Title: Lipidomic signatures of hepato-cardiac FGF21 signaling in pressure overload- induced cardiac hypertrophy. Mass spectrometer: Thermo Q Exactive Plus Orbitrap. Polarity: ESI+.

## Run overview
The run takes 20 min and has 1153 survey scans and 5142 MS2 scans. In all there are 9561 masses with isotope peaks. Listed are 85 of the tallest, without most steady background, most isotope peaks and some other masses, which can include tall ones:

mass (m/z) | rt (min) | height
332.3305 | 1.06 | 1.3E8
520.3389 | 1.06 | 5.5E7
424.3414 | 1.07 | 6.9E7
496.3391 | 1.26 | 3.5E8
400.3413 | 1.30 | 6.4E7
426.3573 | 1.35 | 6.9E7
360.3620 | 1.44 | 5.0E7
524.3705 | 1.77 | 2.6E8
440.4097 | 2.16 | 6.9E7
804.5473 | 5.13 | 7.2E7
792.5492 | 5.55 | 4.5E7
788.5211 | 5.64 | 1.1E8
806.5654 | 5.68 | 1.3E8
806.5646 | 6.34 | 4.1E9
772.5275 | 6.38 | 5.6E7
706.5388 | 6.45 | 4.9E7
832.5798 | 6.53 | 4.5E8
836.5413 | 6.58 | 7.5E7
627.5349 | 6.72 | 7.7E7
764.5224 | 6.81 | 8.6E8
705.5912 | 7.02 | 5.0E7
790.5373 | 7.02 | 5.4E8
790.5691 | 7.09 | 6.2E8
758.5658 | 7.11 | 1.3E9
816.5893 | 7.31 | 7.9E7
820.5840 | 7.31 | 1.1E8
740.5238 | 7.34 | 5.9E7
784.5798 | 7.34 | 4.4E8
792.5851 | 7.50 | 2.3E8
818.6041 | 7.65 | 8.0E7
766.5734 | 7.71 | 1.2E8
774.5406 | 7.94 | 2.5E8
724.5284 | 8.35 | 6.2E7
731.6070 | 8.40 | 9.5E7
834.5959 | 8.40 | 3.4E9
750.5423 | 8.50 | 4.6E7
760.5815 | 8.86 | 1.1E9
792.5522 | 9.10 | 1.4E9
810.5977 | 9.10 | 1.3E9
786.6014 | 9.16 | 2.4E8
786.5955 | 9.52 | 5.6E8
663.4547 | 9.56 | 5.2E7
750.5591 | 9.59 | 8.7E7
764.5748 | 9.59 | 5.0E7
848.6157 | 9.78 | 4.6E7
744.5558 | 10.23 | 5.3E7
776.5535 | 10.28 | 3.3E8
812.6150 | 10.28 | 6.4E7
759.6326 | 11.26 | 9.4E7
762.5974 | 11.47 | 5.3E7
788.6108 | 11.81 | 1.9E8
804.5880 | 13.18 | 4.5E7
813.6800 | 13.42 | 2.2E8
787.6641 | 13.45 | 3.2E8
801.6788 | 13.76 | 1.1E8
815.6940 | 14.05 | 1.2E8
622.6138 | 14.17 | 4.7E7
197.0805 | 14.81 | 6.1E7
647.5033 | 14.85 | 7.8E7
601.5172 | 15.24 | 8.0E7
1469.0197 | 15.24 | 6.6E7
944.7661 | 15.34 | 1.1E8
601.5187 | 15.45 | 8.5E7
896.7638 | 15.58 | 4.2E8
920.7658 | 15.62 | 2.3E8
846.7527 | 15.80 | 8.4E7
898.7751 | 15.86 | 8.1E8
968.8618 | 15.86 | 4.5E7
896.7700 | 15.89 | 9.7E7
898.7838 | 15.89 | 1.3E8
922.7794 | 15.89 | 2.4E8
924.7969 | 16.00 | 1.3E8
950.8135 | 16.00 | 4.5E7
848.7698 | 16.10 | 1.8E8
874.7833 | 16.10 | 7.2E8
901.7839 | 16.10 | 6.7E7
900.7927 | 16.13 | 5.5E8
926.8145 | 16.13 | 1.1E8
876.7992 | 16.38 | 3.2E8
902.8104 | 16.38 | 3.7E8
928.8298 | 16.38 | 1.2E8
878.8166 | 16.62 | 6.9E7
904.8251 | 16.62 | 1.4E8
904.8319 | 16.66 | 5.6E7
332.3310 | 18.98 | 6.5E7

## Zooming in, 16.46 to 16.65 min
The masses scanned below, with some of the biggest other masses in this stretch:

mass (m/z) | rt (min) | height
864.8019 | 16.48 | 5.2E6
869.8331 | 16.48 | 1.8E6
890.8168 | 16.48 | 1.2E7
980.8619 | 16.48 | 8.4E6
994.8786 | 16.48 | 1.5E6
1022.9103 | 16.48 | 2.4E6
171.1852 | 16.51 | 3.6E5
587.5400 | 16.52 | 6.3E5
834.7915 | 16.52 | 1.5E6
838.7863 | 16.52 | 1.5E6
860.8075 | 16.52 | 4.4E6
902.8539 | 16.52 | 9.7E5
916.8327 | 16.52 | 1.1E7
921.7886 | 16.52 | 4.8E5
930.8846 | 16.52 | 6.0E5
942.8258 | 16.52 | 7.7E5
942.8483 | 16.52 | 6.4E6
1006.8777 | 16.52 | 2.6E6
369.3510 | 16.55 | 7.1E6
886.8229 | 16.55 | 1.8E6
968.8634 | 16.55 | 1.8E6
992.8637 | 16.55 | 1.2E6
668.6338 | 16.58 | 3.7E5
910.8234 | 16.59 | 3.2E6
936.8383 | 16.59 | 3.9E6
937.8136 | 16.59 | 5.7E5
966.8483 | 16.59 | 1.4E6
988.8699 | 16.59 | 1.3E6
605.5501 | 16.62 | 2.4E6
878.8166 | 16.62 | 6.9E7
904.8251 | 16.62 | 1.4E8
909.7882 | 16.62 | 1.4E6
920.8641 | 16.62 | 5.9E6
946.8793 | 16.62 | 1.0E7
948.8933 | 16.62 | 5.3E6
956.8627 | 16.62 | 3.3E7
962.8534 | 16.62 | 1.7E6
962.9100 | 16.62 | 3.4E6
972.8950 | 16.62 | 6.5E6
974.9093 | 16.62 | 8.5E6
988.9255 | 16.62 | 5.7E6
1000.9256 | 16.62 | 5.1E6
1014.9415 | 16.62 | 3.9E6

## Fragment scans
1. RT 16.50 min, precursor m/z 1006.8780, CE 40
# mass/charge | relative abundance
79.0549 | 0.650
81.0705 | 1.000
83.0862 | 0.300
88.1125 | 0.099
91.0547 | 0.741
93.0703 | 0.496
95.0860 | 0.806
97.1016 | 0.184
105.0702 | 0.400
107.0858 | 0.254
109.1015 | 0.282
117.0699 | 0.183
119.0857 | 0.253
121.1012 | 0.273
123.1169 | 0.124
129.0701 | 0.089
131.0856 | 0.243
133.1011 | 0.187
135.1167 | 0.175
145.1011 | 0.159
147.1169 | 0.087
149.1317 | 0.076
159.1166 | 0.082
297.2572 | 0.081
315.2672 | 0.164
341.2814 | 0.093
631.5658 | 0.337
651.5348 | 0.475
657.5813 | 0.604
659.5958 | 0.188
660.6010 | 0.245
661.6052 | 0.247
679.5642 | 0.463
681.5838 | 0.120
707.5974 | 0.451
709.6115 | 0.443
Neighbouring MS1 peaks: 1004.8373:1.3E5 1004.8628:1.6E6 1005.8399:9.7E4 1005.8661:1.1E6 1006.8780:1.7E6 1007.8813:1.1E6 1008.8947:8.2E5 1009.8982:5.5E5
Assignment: Fragment formulas: 95.0860 C7H11+, 81.0705 C6H9+. The ion is C65H116NO6+.

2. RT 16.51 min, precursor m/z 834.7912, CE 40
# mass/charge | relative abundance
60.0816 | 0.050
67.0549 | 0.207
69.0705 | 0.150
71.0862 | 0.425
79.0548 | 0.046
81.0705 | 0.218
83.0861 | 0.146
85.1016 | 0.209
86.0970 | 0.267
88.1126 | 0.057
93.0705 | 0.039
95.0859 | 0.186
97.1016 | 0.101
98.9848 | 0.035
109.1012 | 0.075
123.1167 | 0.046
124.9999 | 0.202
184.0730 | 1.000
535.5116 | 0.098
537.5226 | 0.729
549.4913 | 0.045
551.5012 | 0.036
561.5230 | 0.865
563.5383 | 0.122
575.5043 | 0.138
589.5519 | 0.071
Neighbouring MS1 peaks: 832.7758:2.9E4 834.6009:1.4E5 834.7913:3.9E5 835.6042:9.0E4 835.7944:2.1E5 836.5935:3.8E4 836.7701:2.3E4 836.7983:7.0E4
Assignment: By mass alone: 86.0970 C5H12N+, 85.1016 C6H13+, 81.0705 C6H9+, 71.0862 C5H11+, 67.0549 C5H7+.

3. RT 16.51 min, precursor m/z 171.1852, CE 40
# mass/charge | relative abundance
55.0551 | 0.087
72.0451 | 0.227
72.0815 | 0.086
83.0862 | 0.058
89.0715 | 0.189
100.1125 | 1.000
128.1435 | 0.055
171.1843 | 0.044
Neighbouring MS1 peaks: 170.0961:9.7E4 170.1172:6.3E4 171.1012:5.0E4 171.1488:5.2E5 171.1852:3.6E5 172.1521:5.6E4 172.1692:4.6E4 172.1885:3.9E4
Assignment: Peaks explained: 100.1125 C6H14N+, 72.0815 C4H10N+, 55.0551 C4H7+. Ion C10H23N2+, likely [M+H]+ of C10H22N2; structure open. The spectrum may be mixed.

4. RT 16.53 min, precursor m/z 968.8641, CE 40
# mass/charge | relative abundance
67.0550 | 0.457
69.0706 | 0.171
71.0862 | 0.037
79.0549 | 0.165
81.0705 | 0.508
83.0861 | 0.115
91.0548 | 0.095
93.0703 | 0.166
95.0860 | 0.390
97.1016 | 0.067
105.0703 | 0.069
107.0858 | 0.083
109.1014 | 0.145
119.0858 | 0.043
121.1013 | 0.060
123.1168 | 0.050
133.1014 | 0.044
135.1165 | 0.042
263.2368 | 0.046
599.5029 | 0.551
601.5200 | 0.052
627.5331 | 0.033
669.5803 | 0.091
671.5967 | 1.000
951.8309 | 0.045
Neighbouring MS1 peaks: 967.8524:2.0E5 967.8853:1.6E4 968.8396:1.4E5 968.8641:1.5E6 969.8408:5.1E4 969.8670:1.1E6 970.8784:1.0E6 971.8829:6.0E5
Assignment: triacylglycerol; TG 59:5; C62H110O6; [M+NH4]+.

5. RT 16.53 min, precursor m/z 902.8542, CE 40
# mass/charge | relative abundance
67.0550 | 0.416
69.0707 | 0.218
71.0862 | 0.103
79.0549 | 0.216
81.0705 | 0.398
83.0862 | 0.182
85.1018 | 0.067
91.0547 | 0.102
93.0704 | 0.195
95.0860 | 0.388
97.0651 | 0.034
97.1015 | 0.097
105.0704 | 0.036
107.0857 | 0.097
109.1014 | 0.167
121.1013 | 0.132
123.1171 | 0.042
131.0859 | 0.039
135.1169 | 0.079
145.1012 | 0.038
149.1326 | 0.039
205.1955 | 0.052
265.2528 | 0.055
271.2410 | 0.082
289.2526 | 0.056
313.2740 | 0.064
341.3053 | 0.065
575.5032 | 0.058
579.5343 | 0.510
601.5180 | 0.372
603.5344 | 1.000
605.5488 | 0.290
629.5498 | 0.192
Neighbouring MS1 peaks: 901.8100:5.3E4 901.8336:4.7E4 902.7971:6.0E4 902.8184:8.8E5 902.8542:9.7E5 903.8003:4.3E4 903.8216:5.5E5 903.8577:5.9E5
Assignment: Fragments: 603.5344 C39H71O4+, 579.5343 C37H71O4+, 81.0705 C6H9+, 67.0550 C5H7+. Best ion formula, uncertain: C58H112NO5+.

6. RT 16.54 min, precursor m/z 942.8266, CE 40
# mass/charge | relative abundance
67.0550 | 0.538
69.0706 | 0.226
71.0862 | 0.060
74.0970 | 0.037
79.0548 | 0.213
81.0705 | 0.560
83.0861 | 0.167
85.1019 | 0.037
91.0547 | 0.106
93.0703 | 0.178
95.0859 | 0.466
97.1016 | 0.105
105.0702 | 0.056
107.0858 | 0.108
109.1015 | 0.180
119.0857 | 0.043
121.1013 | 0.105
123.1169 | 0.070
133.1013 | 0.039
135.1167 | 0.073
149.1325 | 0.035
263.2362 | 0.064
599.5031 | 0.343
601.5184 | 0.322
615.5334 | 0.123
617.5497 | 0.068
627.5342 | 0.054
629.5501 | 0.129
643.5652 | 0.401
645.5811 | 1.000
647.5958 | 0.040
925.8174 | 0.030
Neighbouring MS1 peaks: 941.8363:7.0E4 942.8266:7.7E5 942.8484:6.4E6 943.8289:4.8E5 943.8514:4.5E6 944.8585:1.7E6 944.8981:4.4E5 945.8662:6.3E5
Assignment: By mass alone: 95.0859 C7H11+, 81.0705 C6H9+, 79.0548 C6H7+, 69.0706 C5H9+, 67.0550 C5H7+. The spectrum may be mixed.

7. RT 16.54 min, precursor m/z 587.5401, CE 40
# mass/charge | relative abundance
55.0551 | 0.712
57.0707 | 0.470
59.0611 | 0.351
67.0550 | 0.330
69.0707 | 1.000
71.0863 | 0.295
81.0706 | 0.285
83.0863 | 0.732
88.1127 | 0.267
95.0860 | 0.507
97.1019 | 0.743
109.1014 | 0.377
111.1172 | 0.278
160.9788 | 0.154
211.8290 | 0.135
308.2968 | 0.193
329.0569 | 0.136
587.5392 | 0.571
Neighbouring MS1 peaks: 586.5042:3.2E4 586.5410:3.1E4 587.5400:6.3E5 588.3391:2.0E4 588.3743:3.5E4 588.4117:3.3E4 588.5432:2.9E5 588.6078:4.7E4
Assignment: By mass alone: 97.1019 C7H13+, 95.0860 C7H11+, 83.0863 C6H11+, 69.0707 C5H9+, 55.0551 C4H7+.

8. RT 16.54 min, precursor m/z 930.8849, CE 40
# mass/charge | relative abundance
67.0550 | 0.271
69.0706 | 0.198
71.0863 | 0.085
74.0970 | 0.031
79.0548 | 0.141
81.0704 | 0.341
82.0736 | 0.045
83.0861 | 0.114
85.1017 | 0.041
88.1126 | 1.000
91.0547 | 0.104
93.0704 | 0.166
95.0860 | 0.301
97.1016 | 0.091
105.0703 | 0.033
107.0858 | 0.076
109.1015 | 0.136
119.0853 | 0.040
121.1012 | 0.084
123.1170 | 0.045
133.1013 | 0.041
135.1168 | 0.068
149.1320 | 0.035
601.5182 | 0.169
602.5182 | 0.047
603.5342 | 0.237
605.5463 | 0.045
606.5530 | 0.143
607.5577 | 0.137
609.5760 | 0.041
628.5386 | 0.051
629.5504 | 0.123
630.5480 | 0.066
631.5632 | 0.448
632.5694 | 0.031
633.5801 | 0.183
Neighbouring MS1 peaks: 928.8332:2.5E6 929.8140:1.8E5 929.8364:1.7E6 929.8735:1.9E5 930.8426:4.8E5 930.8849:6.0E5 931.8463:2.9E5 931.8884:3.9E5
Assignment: By mass alone: 95.0860 C7H11+, 88.1126 C5H14N+, 81.0704 C6H9+, 69.0706 C5H9+, 67.0550 C5H7+.

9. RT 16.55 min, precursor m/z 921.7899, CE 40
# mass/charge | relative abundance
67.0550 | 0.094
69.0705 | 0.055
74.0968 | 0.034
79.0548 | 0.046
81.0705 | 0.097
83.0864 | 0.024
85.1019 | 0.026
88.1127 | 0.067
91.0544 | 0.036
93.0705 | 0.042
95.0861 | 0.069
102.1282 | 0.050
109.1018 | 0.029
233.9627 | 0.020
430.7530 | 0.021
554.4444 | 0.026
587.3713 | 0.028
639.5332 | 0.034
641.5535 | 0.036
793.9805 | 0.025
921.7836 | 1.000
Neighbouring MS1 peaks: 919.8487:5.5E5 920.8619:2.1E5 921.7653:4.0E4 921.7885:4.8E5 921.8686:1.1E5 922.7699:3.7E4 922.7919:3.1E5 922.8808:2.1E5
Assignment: By mass alone: 95.0861 C7H11+, 88.1127 C5H14N+, 81.0705 C6H9+, 69.0705 C5H9+, 67.0550 C5H7+.

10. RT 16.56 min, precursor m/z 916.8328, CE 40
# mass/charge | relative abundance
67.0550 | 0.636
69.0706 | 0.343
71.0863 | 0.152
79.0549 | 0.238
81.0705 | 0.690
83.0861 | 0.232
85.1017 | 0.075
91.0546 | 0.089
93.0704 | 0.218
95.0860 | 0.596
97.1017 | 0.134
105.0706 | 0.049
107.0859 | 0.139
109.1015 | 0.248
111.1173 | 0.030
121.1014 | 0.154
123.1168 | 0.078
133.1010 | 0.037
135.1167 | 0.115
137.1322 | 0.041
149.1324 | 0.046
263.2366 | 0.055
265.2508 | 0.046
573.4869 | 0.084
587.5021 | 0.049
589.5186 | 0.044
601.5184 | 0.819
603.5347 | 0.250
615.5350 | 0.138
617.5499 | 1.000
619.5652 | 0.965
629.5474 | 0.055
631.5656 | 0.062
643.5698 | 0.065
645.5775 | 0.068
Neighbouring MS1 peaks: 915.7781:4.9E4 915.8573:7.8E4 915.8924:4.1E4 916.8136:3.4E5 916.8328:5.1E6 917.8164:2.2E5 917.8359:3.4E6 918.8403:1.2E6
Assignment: Fragments: 619.5652 C40H75O4+, 617.5499 C40H73O4+, 601.5184 C39H69O4+, 81.0705 C6H9+. Level 3: TG 55:3 | C58H106O6 | [M+NH4]+.

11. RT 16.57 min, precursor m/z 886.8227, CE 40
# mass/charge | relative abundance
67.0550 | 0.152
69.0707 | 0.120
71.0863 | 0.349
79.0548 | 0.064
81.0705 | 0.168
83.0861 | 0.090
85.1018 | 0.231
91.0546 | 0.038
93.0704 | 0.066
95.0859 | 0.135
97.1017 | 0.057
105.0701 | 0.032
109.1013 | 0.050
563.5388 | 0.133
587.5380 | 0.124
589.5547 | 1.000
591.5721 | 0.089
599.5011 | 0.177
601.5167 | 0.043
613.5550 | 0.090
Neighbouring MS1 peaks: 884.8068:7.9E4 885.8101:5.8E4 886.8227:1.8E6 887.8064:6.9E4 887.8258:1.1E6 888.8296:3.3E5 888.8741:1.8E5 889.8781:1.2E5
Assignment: Best ion formula, uncertain: C57H108NO5+.

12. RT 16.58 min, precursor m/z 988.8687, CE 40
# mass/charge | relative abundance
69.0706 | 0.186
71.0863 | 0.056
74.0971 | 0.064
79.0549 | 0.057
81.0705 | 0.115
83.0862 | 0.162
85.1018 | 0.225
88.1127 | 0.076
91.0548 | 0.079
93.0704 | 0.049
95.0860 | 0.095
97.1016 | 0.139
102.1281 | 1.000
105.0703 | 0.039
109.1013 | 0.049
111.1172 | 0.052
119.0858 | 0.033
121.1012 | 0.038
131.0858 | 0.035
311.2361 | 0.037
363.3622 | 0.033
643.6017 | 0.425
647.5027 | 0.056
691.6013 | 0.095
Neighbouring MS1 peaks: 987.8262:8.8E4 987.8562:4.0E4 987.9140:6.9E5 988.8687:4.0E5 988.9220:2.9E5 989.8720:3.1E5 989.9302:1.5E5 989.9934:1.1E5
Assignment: Fragment formulas: 643.6017 C43H79O3+, 97.1016 C7H13+, 85.1018 C6H13+, 83.0862 C6H11+, 81.0705 C6H9+, 69.0706 C5H9+. Best ion formula, uncertain: C65H114NO5+.

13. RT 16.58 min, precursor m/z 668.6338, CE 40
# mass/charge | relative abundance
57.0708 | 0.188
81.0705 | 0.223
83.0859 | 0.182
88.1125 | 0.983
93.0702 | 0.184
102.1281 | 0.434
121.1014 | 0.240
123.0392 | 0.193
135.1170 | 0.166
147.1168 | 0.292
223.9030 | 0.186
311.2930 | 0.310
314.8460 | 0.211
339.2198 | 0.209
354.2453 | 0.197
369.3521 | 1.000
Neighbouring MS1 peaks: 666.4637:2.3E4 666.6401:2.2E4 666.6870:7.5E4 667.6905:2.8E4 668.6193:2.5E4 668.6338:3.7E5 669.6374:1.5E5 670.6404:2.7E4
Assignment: Fragment formulas: 369.3521 C27H45+, 147.1168 C11H15+, 121.1014 C9H13+, 81.0705 C6H9+. The ion is C45H82NO2+.

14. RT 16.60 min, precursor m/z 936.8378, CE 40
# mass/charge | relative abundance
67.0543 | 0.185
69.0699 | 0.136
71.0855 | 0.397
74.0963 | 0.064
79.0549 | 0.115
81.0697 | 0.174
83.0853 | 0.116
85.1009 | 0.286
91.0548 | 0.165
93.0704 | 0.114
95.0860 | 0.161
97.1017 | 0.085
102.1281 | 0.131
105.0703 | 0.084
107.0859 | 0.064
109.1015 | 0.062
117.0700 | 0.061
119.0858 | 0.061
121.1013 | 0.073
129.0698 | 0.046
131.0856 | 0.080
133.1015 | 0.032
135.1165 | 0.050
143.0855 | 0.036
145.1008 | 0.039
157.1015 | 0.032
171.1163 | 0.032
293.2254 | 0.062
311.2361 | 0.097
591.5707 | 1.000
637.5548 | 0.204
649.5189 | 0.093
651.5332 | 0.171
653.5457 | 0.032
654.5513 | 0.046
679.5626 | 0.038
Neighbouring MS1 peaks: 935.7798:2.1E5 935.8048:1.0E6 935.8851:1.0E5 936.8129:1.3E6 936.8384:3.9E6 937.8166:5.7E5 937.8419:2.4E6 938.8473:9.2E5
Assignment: Fragment formulas: 637.5548 C43H73O3+, 591.5707 C39H75O3+, 85.1009 C6H13+, 71.0855 C5H11+. Best ion formula, uncertain: C61H110NO5+.

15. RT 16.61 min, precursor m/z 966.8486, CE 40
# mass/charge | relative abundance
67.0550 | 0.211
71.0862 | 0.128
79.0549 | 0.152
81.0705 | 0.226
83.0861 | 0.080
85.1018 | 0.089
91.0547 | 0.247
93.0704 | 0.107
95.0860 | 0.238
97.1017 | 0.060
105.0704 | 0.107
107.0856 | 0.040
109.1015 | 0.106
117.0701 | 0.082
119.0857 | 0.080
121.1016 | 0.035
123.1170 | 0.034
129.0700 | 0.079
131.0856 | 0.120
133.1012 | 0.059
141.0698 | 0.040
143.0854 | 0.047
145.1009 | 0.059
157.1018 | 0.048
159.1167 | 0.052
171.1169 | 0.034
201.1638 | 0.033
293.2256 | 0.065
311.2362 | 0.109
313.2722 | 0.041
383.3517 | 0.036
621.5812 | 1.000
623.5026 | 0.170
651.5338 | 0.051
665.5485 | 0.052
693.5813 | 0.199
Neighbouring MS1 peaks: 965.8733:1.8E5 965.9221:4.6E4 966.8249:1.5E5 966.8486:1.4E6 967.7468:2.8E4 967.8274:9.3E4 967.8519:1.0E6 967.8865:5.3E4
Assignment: Assigned ions: 621.5812 C40H77O4+, 95.0860 C7H11+, 91.0547 C7H7+, 81.0705 C6H9+. triacylglycerol; TG 59:6; C62H108O6; [M+NH4]+.

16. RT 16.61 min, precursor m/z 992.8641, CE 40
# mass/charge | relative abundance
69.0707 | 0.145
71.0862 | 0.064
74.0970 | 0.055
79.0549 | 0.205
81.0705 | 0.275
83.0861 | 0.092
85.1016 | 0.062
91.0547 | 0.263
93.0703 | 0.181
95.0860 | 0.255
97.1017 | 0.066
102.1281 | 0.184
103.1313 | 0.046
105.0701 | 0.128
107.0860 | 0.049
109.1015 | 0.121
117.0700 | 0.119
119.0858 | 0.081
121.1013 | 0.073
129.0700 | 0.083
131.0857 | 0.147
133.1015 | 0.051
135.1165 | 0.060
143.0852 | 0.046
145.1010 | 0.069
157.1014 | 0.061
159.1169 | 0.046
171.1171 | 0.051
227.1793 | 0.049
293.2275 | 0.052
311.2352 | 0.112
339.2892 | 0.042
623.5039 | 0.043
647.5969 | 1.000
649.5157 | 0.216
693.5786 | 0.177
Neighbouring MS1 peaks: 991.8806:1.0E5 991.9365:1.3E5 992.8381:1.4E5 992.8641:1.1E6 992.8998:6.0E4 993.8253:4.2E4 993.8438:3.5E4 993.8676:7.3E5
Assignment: Peaks explained: 647.5969 C42H79O4+, 95.0860 C7H11+, 93.0703 C7H9+, 91.0547 C7H7+, 81.0705 C6H9+, 79.0549 C6H7+. The ion is C64H114NO6+.

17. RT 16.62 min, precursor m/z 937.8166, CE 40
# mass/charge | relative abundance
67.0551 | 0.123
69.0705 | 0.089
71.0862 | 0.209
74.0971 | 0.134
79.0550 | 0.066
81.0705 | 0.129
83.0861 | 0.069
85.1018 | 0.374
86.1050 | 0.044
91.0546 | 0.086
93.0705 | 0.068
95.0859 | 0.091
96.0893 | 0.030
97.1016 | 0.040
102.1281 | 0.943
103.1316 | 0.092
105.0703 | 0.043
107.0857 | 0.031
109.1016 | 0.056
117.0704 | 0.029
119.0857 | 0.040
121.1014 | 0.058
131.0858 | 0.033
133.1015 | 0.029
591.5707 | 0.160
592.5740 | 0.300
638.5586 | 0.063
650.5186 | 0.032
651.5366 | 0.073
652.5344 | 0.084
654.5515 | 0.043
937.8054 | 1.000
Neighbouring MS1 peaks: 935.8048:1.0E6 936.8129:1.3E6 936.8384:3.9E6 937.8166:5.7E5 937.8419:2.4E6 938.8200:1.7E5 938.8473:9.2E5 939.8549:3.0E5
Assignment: By mass alone: 102.1281 C6H16N+, 85.1018 C6H13+, 81.0705 C6H9+, 74.0971 C4H12N+, 71.0862 C5H11+. The spectrum may be mixed.

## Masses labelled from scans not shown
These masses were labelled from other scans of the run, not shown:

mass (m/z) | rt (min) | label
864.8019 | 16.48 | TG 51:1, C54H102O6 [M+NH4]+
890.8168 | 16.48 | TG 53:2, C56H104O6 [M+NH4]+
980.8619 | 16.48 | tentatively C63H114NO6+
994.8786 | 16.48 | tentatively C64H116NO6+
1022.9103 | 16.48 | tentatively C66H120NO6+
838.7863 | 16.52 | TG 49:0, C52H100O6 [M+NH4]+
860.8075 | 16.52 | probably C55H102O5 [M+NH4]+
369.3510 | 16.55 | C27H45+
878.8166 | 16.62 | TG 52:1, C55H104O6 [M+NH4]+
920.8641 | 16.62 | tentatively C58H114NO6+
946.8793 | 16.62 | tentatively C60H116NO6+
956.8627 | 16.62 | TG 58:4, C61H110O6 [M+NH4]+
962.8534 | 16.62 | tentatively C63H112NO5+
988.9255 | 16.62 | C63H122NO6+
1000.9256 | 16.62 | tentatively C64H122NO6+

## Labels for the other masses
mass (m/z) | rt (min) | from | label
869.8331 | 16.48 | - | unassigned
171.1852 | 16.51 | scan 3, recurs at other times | probably C10H22N2 [M+H]+ (the spectrum may be mixed) (perhaps background, or a peak's tail)
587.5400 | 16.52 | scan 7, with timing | probably an in-source fragment of the molecule that gives 886.8229 (tentatively C57H108NO5+)
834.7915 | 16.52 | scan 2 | unassigned
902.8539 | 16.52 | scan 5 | tentatively C58H112NO5+
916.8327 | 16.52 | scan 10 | TG 55:3, C58H106O6 [M+NH4]+
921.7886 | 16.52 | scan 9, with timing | probably [M+Na]+ of the molecule that gives 916.8327 (TG 55:3)
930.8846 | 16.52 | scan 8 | unassigned
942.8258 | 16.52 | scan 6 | unassigned
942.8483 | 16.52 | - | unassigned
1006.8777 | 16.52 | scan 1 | C65H116NO6+
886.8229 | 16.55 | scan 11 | tentatively C57H108NO5+
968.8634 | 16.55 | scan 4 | TG 59:5, C62H110O6 [M+NH4]+
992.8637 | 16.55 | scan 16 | C64H114NO6+
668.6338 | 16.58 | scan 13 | C45H82NO2+
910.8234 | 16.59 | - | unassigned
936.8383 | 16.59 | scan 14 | tentatively C61H110NO5+
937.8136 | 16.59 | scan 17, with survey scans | probably an isotope peak of 935.8036
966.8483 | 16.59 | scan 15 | TG 59:6, C62H108O6 [M+NH4]+
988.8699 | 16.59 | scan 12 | tentatively C65H114NO5+
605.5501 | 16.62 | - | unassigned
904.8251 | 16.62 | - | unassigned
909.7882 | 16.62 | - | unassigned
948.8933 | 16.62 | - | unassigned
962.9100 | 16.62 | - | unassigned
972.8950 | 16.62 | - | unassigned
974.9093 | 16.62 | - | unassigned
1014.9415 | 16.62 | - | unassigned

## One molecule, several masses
- At 16.52 min, 2 masses probably come from one molecule, TG 55:3 (C58H106O6): 916.8327 [M+NH4]+ and 921.7886 [M+Na]+.